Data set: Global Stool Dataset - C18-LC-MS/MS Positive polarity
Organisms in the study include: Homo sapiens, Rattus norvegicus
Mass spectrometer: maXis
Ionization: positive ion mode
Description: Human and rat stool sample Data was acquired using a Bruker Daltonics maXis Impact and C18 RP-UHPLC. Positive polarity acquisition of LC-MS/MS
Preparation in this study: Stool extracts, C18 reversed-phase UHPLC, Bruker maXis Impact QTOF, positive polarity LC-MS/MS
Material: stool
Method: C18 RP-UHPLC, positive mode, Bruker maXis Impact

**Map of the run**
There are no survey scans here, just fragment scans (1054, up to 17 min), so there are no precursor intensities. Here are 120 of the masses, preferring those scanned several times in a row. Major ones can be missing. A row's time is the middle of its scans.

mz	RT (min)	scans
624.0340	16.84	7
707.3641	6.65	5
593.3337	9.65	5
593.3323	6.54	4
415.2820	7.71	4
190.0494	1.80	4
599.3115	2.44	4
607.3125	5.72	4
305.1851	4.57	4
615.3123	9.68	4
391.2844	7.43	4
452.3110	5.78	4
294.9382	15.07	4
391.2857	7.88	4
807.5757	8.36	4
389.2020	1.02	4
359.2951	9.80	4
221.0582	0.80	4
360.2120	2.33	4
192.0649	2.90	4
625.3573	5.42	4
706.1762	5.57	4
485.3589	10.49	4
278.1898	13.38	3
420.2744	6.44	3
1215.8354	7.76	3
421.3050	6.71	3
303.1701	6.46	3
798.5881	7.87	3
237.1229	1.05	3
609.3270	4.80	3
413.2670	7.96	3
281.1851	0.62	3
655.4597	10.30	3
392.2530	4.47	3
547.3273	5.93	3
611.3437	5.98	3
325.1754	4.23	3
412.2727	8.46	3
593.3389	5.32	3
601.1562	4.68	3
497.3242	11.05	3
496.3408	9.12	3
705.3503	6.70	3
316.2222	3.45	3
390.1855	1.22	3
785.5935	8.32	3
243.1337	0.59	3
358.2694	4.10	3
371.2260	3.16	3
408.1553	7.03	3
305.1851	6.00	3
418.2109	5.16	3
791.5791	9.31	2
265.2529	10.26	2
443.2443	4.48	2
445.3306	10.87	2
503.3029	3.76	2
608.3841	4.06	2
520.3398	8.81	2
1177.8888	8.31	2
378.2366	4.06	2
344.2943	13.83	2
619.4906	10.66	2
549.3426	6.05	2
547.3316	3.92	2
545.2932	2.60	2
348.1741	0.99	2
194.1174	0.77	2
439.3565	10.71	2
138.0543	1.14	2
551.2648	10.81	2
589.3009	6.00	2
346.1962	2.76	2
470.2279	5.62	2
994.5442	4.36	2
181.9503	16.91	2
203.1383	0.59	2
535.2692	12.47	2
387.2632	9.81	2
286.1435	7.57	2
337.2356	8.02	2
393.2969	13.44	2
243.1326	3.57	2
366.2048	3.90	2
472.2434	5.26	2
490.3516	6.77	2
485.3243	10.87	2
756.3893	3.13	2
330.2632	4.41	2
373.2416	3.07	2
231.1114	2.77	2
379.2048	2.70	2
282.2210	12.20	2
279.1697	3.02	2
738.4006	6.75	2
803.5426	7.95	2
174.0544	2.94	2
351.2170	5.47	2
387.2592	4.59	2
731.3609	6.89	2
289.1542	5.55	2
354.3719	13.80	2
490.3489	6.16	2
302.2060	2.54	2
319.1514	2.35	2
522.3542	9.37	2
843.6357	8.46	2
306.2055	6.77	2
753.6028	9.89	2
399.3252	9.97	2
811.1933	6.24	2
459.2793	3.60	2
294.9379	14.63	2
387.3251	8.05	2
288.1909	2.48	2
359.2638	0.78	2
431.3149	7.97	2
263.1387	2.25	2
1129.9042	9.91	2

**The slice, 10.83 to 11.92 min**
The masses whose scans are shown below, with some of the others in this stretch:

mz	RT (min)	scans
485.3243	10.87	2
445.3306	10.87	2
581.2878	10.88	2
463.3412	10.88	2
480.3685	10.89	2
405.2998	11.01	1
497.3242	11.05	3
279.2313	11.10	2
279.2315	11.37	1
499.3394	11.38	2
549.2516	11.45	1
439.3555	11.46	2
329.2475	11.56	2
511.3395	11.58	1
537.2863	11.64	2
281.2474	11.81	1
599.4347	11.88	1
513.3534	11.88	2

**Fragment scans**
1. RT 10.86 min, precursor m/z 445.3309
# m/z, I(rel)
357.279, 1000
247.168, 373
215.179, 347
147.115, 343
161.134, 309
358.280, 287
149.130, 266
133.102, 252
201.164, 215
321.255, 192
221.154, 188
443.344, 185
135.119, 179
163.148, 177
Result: Tentatively CC(CCC(=O)OCC=CCO)C1CCC2C3CCC4CC(O)CCC4(C)C3CC(O)C12C (C28H46O5, [M+H-H2O]+). Confidence 0.58. Class: Steroids and steroid derivatives.
Peak assignments:
m/z 147.115 C11H15+
m/z 163.148 C12H19+
m/z 201.164 C15H21+
m/z 215.179 C16H23+
m/z 247.168 C16H23O2+
m/z 357.279 C24H37O2+ (C4H8O2 lost)
Possible structures for C28H46O5 [M+H-H2O]+ (probability):
CC(CCC(=O)OCC=CCO)C1CCC2C3CCC4CC(O)CCC4(C)C3CC(O)C12C, p=58%
CC(CCC(=O)OCC=CCO)C1CCC2C3C(O)CC4CC(O)CCC4(C)C3CCC12C, p=16%
not listed, p=26%

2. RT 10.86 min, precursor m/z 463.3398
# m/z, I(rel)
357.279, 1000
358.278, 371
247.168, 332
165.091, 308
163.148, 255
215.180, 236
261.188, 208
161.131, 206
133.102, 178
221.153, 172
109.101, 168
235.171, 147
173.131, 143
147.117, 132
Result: Likely formula C28H46O5 ([M+H]+, ion C28H47O5+). Confidence 0.75. Class: Steroids and steroid derivatives.
Peak assignments:
m/z 109.101 C8H13+
m/z 133.102 C10H13+
m/z 147.117 C11H15+
m/z 161.131 C12H17+
m/z 163.148 C12H19+
m/z 165.091 C10H13O2+
m/z 173.131 C13H17+
m/z 215.180 C16H23+
m/z 221.153 C14H21O2+
m/z 247.168 C16H23O2+
m/z 357.279 C24H37O2+
Possible structures for C28H46O5 [M+H]+ (probability):
CC(C)C(=O)OC1CCC2(C)C(CCC3C2CC(O)C2(C)C(C(C)CCC(=O)O)CCC32)C1, p=38%
not listed, p=62%

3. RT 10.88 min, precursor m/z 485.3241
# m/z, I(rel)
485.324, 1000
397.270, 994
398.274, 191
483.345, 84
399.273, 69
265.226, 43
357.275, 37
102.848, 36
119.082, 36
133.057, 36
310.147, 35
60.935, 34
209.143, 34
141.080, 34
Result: Appears at about the same time as scan 2, and the two masses fit one molecule, C28H46O5, as [M+H]+ there and [M+Na]+ here. That would make the ion C28H46NaO5+.

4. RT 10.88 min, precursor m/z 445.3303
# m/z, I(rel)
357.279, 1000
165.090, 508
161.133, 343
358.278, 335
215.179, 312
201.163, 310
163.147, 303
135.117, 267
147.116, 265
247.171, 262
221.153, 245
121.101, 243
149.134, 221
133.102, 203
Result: Tentatively CC(CCC(=O)OCC=CCO)C1CCC2C3CCC4CC(O)CCC4(C)C3CC(O)C12C (C28H46O5, [M+H-H2O]+). Confidence 0.57. Class: Steroids and steroid derivatives.
Peak assignments:
m/z 121.101 C9H13+
m/z 135.117 C10H15+
m/z 147.116 C11H15+
m/z 163.147 C12H19+
m/z 165.090 C10H13O2+
m/z 201.163 C15H21+
m/z 215.179 C16H23+
m/z 221.153 C14H21O2+
m/z 357.279 C24H37O2+ (C4H8O2 lost)
Possible structures for C28H46O5 [M+H-H2O]+ (probability):
CC(CCC(=O)OCC=CCO)C1CCC2C3CCC4CC(O)CCC4(C)C3CC(O)C12C, p=57%
CC(CCC(=O)OCC=CCO)C1CCC2C3C(O)CC4CC(O)CCC4(C)C3CCC12C, p=16%
not listed, p=27%

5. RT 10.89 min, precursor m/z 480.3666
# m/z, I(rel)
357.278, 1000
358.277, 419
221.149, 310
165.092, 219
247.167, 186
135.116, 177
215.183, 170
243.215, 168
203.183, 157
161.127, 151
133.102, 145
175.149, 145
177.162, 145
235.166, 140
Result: Elutes with scan 2, and the two masses fit one molecule, C28H46O5, as [M+H]+ there and [M+NH4]+ here. That would make the ion C28H50NO5+.

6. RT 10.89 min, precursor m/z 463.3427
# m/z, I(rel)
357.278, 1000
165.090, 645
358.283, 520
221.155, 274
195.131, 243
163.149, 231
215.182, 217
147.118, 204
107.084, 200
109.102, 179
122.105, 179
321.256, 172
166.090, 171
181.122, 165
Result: Composition C28H47O5+; not identified further.

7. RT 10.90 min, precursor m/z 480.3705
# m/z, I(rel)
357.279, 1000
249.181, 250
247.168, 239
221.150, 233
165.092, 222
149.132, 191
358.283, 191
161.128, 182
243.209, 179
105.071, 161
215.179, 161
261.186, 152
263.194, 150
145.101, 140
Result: Comes out with scan 2, and the two masses fit one molecule, C28H46O5, as [M+H]+ there and [M+NH4]+ here. From this scan alone: Small ions: 161.128 C7H17N2O2+, 149.132 C11H17+, 145.101 C11H13+. No formula scored well. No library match.

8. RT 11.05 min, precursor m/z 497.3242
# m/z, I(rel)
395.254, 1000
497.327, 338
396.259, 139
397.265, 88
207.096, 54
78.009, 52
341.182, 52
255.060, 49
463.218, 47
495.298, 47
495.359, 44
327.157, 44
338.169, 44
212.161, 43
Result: Tentative composition C31H45O5+. This scan alone may not settle the call. Some main peaks are unassigned, so the spectrum may be mixed.

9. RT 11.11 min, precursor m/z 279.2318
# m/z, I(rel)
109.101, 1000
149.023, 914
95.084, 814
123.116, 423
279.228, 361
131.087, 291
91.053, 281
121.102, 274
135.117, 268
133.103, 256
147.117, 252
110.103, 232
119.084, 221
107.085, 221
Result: Composition C18H31O2+; not identified further.

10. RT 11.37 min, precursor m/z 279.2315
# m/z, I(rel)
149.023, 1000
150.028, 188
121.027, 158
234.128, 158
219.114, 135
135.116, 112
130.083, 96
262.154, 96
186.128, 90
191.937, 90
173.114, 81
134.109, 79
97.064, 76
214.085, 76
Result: Tentative composition C18H31O2+. Some main peaks are unassigned, so the spectrum may be mixed.

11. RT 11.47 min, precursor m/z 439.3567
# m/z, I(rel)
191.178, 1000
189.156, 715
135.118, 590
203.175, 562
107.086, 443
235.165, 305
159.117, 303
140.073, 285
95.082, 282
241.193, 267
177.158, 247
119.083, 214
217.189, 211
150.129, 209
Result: Composition C30H47O2+; not identified further. Some main peaks are unassigned, so the spectrum may be mixed.

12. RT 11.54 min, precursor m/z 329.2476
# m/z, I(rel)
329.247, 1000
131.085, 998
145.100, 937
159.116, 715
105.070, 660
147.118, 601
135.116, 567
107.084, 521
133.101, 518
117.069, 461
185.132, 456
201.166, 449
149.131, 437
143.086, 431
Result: Composition C22H33O2+; not identified further. Confidence 1.00.
Peak assignments:
m/z 105.070 C8H9+
m/z 107.084 C8H11+
m/z 117.069 C9H9+
m/z 131.085 C10H11+
m/z 133.101 C10H13+
m/z 135.116 C10H15+
m/z 143.086 C11H11+
m/z 145.100 C11H13+
m/z 149.131 C11H17+
m/z 159.116 C12H15+
m/z 185.132 C14H17+
m/z 329.247 precursor

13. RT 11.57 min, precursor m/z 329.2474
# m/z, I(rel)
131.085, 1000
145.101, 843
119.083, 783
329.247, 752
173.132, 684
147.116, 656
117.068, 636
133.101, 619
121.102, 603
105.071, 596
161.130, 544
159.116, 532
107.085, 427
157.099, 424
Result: Composition C22H33O2+; not identified further. Confidence 1.00.
Peak assignments:
m/z 107.085 C8H11+
m/z 121.102 C9H13+
m/z 131.085 C10H11+
m/z 133.101 C10H13+
m/z 145.101 C11H13+
m/z 147.116 C11H15+
m/z 159.116 C12H15+
m/z 173.132 C13H17+
m/z 329.247 precursor

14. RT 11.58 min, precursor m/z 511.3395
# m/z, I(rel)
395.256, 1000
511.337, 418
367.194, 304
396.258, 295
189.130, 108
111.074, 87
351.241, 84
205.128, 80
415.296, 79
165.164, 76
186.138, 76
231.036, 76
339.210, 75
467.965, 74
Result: Tentative composition C30H48NaO5+. Confidence 0.78.
Peak assignments:
m/z 165.164 C12H21+
m/z 395.256 C24H36NaO3+
m/z 511.337 precursor
Possible structures for C30H48O5 [M+Na]+ (probability):
CCCC(C)=CC1CC2C=CC(C)C(CCC3CC(O)CC(=O)O3)C2C(OC(=O)C(C)(C)CC)C1, p=13%
CCCCC=CC1CC2C=CC(C)C(CCC3CC(O)CC(=O)O3)C2C(OC(=O)C(C)(C)CC)C1, p=6%
not listed, p=81%

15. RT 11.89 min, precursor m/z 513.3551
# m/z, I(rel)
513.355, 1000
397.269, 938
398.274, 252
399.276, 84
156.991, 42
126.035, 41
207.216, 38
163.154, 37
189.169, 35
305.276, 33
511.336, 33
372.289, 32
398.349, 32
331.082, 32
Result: Tentative composition C30H50NaO5+. Confidence 0.56.
Peak assignments:
m/z 397.269 C24H38NaO3+
m/z 513.355 precursor

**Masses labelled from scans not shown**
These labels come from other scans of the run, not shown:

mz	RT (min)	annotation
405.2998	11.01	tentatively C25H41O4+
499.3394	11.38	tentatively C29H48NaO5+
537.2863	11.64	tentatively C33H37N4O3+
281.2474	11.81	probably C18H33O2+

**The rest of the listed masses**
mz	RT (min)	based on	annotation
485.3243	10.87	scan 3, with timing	probably [M+Na]+ of the molecule that gives 463.3412 (C28H46O5)
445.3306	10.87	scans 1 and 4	tentatively CC(CCC(=O)OCC=CCO)C1CCC2C3CCC4CC(O)CCC4(C)C3CC(O)C12C, C28H46O5 [M+H-H2O]+
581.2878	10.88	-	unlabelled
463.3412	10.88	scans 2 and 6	probably C28H46O5 [M+H]+
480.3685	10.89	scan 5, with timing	probably [M+NH4]+ of the molecule that gives 463.3412 (C28H46O5)
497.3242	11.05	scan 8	tentatively C31H45O5+ (the spectrum may be mixed)
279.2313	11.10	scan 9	probably C18H31O2+
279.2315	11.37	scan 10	tentatively C18H31O2+ (the spectrum may be mixed)
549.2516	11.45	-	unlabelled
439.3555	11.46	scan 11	probably C30H47O2+ (the spectrum may be mixed)
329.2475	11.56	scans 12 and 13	C22H33O2+
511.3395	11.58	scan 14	tentatively C30H48NaO5+
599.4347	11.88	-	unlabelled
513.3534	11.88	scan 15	tentatively C30H50NaO5+

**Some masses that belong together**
- At 10.88 min, 3 masses probably come from one molecule, C28H46O5: 463.3412 [M+H]+, 485.3243 [M+Na]+ and 480.3685 [M+NH4]+.